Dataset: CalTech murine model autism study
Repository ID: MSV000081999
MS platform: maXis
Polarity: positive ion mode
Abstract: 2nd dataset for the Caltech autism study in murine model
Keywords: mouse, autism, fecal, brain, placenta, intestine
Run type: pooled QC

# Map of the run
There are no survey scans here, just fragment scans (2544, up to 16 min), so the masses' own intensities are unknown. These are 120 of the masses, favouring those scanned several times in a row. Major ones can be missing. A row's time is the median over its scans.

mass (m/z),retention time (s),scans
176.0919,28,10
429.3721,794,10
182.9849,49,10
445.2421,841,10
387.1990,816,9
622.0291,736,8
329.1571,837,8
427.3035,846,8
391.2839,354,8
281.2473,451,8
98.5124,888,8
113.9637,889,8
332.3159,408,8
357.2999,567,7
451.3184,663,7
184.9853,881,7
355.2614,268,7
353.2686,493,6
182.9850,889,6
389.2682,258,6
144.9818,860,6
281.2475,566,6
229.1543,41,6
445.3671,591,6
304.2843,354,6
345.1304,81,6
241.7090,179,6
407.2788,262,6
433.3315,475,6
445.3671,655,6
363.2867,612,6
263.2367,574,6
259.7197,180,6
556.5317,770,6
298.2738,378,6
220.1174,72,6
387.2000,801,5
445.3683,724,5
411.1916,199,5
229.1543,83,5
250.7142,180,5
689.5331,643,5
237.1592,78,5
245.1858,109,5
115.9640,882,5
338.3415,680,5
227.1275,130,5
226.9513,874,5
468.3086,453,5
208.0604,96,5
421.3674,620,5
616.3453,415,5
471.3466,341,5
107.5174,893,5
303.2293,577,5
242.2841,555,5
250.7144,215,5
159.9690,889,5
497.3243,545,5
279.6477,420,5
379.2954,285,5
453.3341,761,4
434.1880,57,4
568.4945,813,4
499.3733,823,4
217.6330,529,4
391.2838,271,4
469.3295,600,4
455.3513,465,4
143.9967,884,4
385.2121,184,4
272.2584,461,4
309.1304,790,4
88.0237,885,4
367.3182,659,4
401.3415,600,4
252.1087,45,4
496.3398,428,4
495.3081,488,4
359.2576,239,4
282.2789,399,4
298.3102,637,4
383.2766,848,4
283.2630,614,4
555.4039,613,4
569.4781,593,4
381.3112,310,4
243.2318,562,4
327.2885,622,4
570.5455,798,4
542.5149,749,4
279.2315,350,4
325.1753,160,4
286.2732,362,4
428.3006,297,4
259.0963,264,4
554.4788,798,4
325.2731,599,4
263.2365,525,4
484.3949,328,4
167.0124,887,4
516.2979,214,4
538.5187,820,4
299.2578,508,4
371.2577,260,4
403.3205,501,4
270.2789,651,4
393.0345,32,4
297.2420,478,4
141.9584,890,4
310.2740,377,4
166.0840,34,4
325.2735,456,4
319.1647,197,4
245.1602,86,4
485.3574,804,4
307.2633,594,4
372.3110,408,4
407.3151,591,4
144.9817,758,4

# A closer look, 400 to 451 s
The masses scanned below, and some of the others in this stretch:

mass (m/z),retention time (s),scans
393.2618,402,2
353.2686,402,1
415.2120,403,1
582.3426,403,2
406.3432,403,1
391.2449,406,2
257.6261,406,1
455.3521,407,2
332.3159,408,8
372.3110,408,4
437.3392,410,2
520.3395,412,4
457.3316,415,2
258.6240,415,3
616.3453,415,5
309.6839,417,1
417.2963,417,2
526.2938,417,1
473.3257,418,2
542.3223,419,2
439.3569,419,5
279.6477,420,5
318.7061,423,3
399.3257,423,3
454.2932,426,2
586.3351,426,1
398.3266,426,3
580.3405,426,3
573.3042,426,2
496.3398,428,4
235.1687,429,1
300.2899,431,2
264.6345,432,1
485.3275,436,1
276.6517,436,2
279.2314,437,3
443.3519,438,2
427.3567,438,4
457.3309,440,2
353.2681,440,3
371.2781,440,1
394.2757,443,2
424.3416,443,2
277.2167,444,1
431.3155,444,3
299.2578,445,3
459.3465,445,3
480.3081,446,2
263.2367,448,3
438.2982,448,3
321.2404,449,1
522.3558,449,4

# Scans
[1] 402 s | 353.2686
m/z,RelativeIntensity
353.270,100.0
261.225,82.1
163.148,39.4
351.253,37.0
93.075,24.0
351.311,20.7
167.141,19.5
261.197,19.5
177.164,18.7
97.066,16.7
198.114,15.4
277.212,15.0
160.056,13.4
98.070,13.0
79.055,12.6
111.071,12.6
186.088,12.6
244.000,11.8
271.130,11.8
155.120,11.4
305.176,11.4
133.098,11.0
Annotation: Tentative composition C21H37O4+. Much of the strong signal is not assigned to this ion.

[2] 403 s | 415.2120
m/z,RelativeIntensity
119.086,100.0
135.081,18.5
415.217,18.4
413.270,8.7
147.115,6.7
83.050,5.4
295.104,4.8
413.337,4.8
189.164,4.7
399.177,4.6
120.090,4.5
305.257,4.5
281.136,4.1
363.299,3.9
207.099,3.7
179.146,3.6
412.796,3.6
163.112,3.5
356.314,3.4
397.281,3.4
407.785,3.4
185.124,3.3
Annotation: Likely formula C24H30O6 ([M+H]+, ion C24H31O6+). Confidence 0.78.
Peak formulas, by exact mass: 119.086 C9H11+ | 135.081 C9H11O+ | 189.164 C14H21+

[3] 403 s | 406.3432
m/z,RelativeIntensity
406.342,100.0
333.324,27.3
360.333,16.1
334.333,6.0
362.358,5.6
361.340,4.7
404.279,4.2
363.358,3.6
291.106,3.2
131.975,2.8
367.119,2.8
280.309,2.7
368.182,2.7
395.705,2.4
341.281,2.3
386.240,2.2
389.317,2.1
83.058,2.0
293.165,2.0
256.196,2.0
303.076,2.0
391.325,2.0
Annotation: Tentative composition C24H44N3O2+.

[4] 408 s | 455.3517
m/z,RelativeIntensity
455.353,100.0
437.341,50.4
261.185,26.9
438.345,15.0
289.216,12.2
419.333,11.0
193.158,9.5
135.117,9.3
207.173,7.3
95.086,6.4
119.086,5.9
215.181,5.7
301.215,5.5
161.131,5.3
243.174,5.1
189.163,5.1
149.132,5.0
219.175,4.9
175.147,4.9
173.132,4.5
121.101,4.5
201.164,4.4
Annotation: Ion formula C30H47O3+; adduct and structure open. Confidence 1.00.
Peak formulas, by exact mass: 95.086 C7H11+ | 119.086 C9H11+ | 121.101 C9H13+ | 135.117 C10H15+ | 149.132 C11H17+ | 173.132 C13H17+ | 175.147 C13H19+ | 189.163 C14H21+ | 193.158 C13H21O+ | 201.164 C15H21+ | 219.175 C15H23O+ | 243.174 C17H23O+ | 261.185 C17H25O2+ (C13H22O lost) | 289.216 C19H29O2+ (C11H18O lost) | 301.215 C20H29O2+ (C10H18O lost) | 437.341 C30H45O2+ (H2O lost) | 455.353 C30H47O3+ precursor

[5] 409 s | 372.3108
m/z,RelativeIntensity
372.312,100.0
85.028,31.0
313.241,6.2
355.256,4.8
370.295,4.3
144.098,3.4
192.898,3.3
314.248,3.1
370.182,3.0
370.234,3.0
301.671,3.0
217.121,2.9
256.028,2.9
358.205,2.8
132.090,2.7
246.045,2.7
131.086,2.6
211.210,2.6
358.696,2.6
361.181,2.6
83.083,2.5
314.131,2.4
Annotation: Ion formula C21H42NO4+; adduct and structure open. Confidence 0.97.
Peak formulas, by exact mass: 85.028 C4H5O2+ | 372.312 C21H42NO4+ precursor

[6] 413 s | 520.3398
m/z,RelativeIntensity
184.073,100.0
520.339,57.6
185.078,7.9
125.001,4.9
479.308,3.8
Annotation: A weak lead: LPC 18:2, C26H50NO7P, [M+H]+. This scan alone may not settle the call. Confidence 0.54.
Peak formulas, by exact mass: 184.073 C5H15NO4P+ | 520.339 C26H51NO7P+ precursor

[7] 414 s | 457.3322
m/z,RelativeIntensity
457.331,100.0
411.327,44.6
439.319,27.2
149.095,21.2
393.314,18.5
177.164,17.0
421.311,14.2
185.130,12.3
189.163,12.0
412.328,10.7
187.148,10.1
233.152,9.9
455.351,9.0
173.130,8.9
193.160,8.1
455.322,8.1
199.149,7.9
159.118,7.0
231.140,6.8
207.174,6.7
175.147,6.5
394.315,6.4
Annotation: Likely formula C29H44O4 ([M+H]+, ion C29H45O4+). Confidence 0.78.
Peak formulas, by exact mass: 149.095 C10H13O+ | 175.147 C13H19+ | 177.164 C13H21+ | 187.148 C14H19+ | 189.163 C14H21+ | 207.174 C14H23O+ | 393.314 C28H41O+ (CH2O2 + H2O lost) | 411.327 C28H43O2+ (CH2O2 lost) | 421.311 C29H41O2+ (2 H2O lost) | 439.319 C29H43O3+ (H2O lost) | 457.331 C29H45O4+ precursor

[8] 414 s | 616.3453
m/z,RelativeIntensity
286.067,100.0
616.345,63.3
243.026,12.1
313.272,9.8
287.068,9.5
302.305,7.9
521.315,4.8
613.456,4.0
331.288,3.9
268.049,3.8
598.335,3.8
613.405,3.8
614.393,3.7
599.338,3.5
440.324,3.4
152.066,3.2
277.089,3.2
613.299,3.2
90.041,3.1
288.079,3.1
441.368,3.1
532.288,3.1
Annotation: Ion formula C27H55NO12P+; adduct and structure open. Confidence 0.90. Likely class: Glycerophospholipids. This scan alone may not settle the call.
Peak formulas, by exact mass: 243.026 C6H12O8P+ | 286.067 C12H14O8+• | 302.305 C18H40NO2+ | 313.272 C19H37O3+ | 616.345 C27H55NO12P+ precursor

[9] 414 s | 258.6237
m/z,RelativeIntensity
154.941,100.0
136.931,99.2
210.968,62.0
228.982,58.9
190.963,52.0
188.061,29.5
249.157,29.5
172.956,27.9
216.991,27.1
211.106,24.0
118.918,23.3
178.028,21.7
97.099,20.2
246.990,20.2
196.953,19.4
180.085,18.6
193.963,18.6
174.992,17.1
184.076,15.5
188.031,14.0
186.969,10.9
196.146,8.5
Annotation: Reads as inorganic or metal-containing ion. This scan alone may not settle the call. Confidence 0.78.

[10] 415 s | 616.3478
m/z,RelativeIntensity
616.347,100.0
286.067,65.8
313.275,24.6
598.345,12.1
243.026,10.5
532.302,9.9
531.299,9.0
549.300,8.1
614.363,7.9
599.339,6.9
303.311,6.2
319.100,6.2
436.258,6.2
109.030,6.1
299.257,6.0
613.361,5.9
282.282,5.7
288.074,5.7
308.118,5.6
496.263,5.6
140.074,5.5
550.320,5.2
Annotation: Likely formula C27H54NO12P ([M+H]+, ion C27H55NO12P+). This scan alone may not settle the call. Confidence 0.83.
Chance of each structure for C27H54NO12P [M+H]+: CCCCCCCCCCCCCCCC(=O)OCC(O)COP(=O)(O)OCCNCC1(O)OCC(O)C(O)C1O, p=33% | CCCCCCCCCCCCCCCC(=O)OC(CO)COP(=O)(O)OCCNCC1(O)OCC(O)C(O)C1O, p=10% | none of these, p=57%
Peak formulas, by exact mass: 243.026 C6H12O8P+ | 286.067 C8H17NO8P+ | 299.257 C18H35O3+ | 313.275 C22H35N+• | 532.302 C26H47NO8P+ | 616.347 C27H55NO12P+ precursor

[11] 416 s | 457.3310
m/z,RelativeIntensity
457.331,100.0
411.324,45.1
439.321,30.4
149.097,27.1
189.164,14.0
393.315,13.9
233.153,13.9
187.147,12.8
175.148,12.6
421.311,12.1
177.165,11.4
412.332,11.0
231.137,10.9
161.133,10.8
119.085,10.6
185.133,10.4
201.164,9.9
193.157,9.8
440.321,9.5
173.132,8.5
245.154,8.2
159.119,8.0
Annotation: Ion formula C29H45O4+; adduct and structure open. Confidence 1.00.
Peak formulas, by exact mass: 119.085 C9H11+ | 149.097 C10H13O+ | 161.133 C12H17+ | 173.132 C13H17+ | 175.148 C13H19+ | 185.133 C14H17+ | 187.147 C14H19+ | 189.164 C14H21+ | 201.164 C15H21+ | 231.137 C15H19O2+ | 233.153 C15H21O2+ | 245.154 C16H21O2+ | 393.315 C28H41O+ (CH2O2 + H2O lost) | 411.324 C28H43O2+ (CH2O2 lost) | 412.332 C28H44O2+• | 421.311 C29H41O2+ (2 H2O lost) | 439.321 C29H43O3+ (H2O lost) | 457.331 C29H45O4+ precursor

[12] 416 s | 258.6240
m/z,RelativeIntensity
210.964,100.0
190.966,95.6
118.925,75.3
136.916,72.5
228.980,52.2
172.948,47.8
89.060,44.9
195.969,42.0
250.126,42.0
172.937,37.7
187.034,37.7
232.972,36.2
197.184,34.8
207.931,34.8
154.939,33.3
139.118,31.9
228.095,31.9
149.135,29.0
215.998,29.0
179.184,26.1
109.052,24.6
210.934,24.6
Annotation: Reads as inorganic or metal-containing ion. Confidence 0.65.

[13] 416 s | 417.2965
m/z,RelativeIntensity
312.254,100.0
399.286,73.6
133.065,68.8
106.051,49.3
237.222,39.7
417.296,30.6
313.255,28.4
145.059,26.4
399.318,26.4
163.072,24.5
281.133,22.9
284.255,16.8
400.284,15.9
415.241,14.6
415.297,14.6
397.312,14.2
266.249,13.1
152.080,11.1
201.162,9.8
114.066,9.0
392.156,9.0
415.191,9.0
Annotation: Tentative composition C21H41N2O6+. Confidence 0.59.
Peak formulas, by exact mass: 133.065 C9H9O+ | 163.072 C5H11N2O4+ | 237.222 C16H29O+ (C5H12N2O5 lost) | 312.254 C18H34NO3+ (C3H7NO3 lost) | 399.286 C21H39N2O5+ (H2O lost) | 417.296 C21H41N2O6+ precursor

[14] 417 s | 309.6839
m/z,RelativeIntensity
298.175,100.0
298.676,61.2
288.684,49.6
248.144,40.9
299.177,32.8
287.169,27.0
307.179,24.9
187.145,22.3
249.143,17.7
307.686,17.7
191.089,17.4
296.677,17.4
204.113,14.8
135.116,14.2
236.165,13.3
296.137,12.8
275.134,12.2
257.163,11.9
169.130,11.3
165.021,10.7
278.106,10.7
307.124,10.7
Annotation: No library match. No formula scored well.

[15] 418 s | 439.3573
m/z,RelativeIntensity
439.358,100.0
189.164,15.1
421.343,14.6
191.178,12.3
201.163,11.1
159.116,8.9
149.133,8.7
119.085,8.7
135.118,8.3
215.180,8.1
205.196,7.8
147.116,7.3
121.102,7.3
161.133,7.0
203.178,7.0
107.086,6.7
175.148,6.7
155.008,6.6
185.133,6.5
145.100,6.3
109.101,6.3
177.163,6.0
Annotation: Ion formula C30H47O2+; adduct and structure open. This scan alone may not settle the call.

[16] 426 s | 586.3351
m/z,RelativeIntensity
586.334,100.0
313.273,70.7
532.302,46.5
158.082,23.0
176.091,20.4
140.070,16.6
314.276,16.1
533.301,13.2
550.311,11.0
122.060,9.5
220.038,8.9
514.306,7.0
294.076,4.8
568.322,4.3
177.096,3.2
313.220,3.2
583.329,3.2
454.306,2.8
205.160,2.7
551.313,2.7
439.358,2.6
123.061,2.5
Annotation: Likely formula C26H52NO11P ([M+H]+, ion C26H53NO11P+). Confidence 0.77.
Peak formulas, by exact mass: 122.060 C7H8NO+ | 140.070 C7H10NO2+ | 158.082 C7H12NO3+ | 176.091 C7H14NO4+ | 313.273 C19H37O3+ | 532.302 C26H47NO8P+ (3 H2O lost) | 550.311 C26H49NO9P+ (2 H2O lost) | 568.322 C26H51NO10P+ (H2O lost) | 586.334 C26H53NO11P+ precursor

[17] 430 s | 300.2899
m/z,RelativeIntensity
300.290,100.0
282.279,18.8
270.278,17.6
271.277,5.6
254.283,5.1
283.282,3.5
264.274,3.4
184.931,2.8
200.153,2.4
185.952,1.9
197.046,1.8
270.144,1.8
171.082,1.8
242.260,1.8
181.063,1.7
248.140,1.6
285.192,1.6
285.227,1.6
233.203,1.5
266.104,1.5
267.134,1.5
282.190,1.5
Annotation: Ion formula C18H38NO2+; adduct and structure open. Confidence 1.00.
Peak formulas, by exact mass: 254.283 C17H36N+ (CH2O2 lost) | 270.278 C17H36NO+ (CH2O lost) | 282.279 C18H36NO+ (H2O lost) | 300.290 C18H38NO2+ precursor

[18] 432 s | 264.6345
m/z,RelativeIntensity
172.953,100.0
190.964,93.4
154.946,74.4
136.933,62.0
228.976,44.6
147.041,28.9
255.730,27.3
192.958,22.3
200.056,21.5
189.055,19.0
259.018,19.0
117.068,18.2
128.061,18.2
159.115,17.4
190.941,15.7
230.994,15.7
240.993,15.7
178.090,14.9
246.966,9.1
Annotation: Reads as inorganic or metal-containing ion. Confidence 0.80.

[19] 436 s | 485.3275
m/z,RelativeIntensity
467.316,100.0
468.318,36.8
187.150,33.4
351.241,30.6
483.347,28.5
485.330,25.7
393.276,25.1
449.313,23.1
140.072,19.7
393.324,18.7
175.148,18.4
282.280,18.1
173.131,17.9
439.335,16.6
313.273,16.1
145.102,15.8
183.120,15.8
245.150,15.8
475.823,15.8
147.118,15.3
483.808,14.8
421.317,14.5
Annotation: Ion formula C30H45O5+; adduct and structure open. This scan alone may not settle the call. Much of the strong signal is not assigned to this ion.

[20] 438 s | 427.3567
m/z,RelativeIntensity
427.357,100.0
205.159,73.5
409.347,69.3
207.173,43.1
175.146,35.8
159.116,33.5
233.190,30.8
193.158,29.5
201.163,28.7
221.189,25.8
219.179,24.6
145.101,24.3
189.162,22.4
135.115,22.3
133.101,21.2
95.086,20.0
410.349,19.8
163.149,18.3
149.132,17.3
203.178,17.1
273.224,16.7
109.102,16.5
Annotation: Ion formula C29H47O2+; adduct and structure open. Confidence 1.00.
Peak formulas, by exact mass: 95.086 C7H11+ | 109.102 C8H13+ | 133.101 C10H13+ | 145.101 C11H13+ | 149.132 C11H17+ | 159.116 C12H15+ | 193.158 C13H21O+ | 201.163 C15H21+ | 205.159 C14H21O+ | 207.173 C14H23O+ | 221.189 C15H25O+ | 233.190 C16H25O+ (C13H22O lost) | 409.347 C29H45O+ (H2O lost) | 427.357 C29H47O2+ precursor

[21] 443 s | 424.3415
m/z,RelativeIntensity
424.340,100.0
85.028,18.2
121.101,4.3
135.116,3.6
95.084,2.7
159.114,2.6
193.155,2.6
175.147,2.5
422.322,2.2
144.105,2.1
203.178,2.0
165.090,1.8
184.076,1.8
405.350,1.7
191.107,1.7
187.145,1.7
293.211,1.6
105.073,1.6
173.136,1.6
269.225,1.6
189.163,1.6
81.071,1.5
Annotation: Ion formula C25H46NO4+; adduct and structure open. Confidence 0.91.
Peak formulas, by exact mass: 85.028 C4H5O2+ | 121.101 C9H13+ | 135.116 C10H15+ | 165.090 C10H13O2+ | 189.163 C14H21+ | 191.107 C12H15O2+ | 203.178 C15H23+ | 293.211 C18H29O3+ (C7H17NO lost) | 424.340 C25H46NO4+ precursor

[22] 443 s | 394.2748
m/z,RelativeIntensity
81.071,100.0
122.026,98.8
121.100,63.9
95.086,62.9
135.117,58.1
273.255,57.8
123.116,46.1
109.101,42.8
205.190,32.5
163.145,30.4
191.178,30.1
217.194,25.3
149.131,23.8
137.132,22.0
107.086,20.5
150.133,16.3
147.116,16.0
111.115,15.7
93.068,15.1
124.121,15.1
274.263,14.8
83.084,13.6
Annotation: Tentatively S-geranylgeranyl-cysteine, CC(C)=CCCC(C)=CCCC(C)=CCCC(C)=CCSCC(N)C(=O)O or a related isomer (C23H39NO2S, [M+H]+). Confidence 0.51.
Chance of each structure for C23H39NO2S [M+H]+: S-geranylgeranyl-cysteine, CC(C)=CCCC(C)=CCCC(C)=CCCC(C)=CCSCC(N)C(=O)O, p=33% | CC(C)=CCCC(C)=CCC(C=C(C)CCC=C(C)C)SCC(N)C(=O)O, p=6% | CC(C)=CCCC(C)=CCCC(C)=CCCC(C)=CCNC(CS)C(=O)O, p=5% | CC(C)=CCCC(C)=CCCC(C)=CCCC(C)=CCOC(=O)C(N)CS, p=3% | none of these, p=53%
Peak formulas, by exact mass: 81.071 C6H9+ | 95.086 C7H11+ | 107.086 C8H11+ | 109.101 C8H13+ | 122.026 C3H8NO2S+ | 123.116 C9H15+ | 135.117 C10H15+ | 137.132 C10H17+ | 147.116 C11H15+ | 191.178 C14H23+ | 217.194 C16H25+ (C7H15NO2S lost)

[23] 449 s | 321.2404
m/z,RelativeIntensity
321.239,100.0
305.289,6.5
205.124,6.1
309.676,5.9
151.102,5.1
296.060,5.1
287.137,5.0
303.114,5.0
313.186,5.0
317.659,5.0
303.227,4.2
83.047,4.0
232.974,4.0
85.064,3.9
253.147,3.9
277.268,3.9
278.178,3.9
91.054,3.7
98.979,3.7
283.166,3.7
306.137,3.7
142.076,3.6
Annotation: Tentative composition C18H34NaO3+. This scan alone may not settle the call.

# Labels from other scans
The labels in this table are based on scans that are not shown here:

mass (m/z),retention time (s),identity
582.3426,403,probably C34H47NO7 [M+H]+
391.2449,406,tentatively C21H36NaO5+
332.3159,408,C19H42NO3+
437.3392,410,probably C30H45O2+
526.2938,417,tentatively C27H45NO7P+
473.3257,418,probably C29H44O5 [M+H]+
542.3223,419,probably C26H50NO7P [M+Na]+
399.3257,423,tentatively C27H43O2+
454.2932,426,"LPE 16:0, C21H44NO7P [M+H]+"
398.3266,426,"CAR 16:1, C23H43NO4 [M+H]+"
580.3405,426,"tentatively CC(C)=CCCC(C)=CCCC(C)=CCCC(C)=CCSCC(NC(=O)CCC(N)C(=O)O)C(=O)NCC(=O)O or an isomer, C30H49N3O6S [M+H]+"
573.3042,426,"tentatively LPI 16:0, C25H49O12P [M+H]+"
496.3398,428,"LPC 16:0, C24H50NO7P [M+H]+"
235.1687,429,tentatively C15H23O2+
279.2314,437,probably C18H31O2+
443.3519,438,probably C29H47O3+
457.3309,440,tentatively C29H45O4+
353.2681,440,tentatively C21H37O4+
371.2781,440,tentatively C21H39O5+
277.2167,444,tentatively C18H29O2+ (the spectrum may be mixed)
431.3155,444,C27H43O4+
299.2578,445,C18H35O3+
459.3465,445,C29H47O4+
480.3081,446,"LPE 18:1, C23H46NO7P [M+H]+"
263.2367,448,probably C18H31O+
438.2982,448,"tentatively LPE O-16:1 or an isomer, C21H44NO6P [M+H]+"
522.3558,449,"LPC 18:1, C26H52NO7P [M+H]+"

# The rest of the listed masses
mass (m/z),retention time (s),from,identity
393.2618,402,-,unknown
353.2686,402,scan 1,tentatively C21H37O4+ (the spectrum may be mixed)
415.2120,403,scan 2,probably C24H30O6 [M+H]+
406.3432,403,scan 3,tentatively C24H44N3O2+
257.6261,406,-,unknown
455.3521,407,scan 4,C30H47O3+
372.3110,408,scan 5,C21H42NO4+
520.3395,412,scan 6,"tentatively LPC 18:2, C26H50NO7P [M+H]+"
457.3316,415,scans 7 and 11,probably C29H44O4 [M+H]+
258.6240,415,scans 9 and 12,probably an inorganic or metal-containing ion
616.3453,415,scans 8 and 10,probably C27H54NO12P [M+H]+
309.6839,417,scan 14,unknown
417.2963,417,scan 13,tentatively C21H41N2O6+
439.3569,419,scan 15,probably C30H47O2+
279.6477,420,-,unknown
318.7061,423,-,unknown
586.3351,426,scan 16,probably C26H52NO11P [M+H]+
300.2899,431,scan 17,C18H38NO2+
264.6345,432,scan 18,probably an inorganic or metal-containing ion
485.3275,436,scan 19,probably C30H45O5+ (the spectrum may be mixed)
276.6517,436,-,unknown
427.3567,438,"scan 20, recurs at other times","C29H47O2+ (perhaps background, or a peak's tail)"
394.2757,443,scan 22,"tentatively S-geranylgeranyl-cysteine or an isomer, C23H39NO2S [M+H]+"
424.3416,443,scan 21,C25H46NO4+
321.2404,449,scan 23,tentatively C18H34NaO3+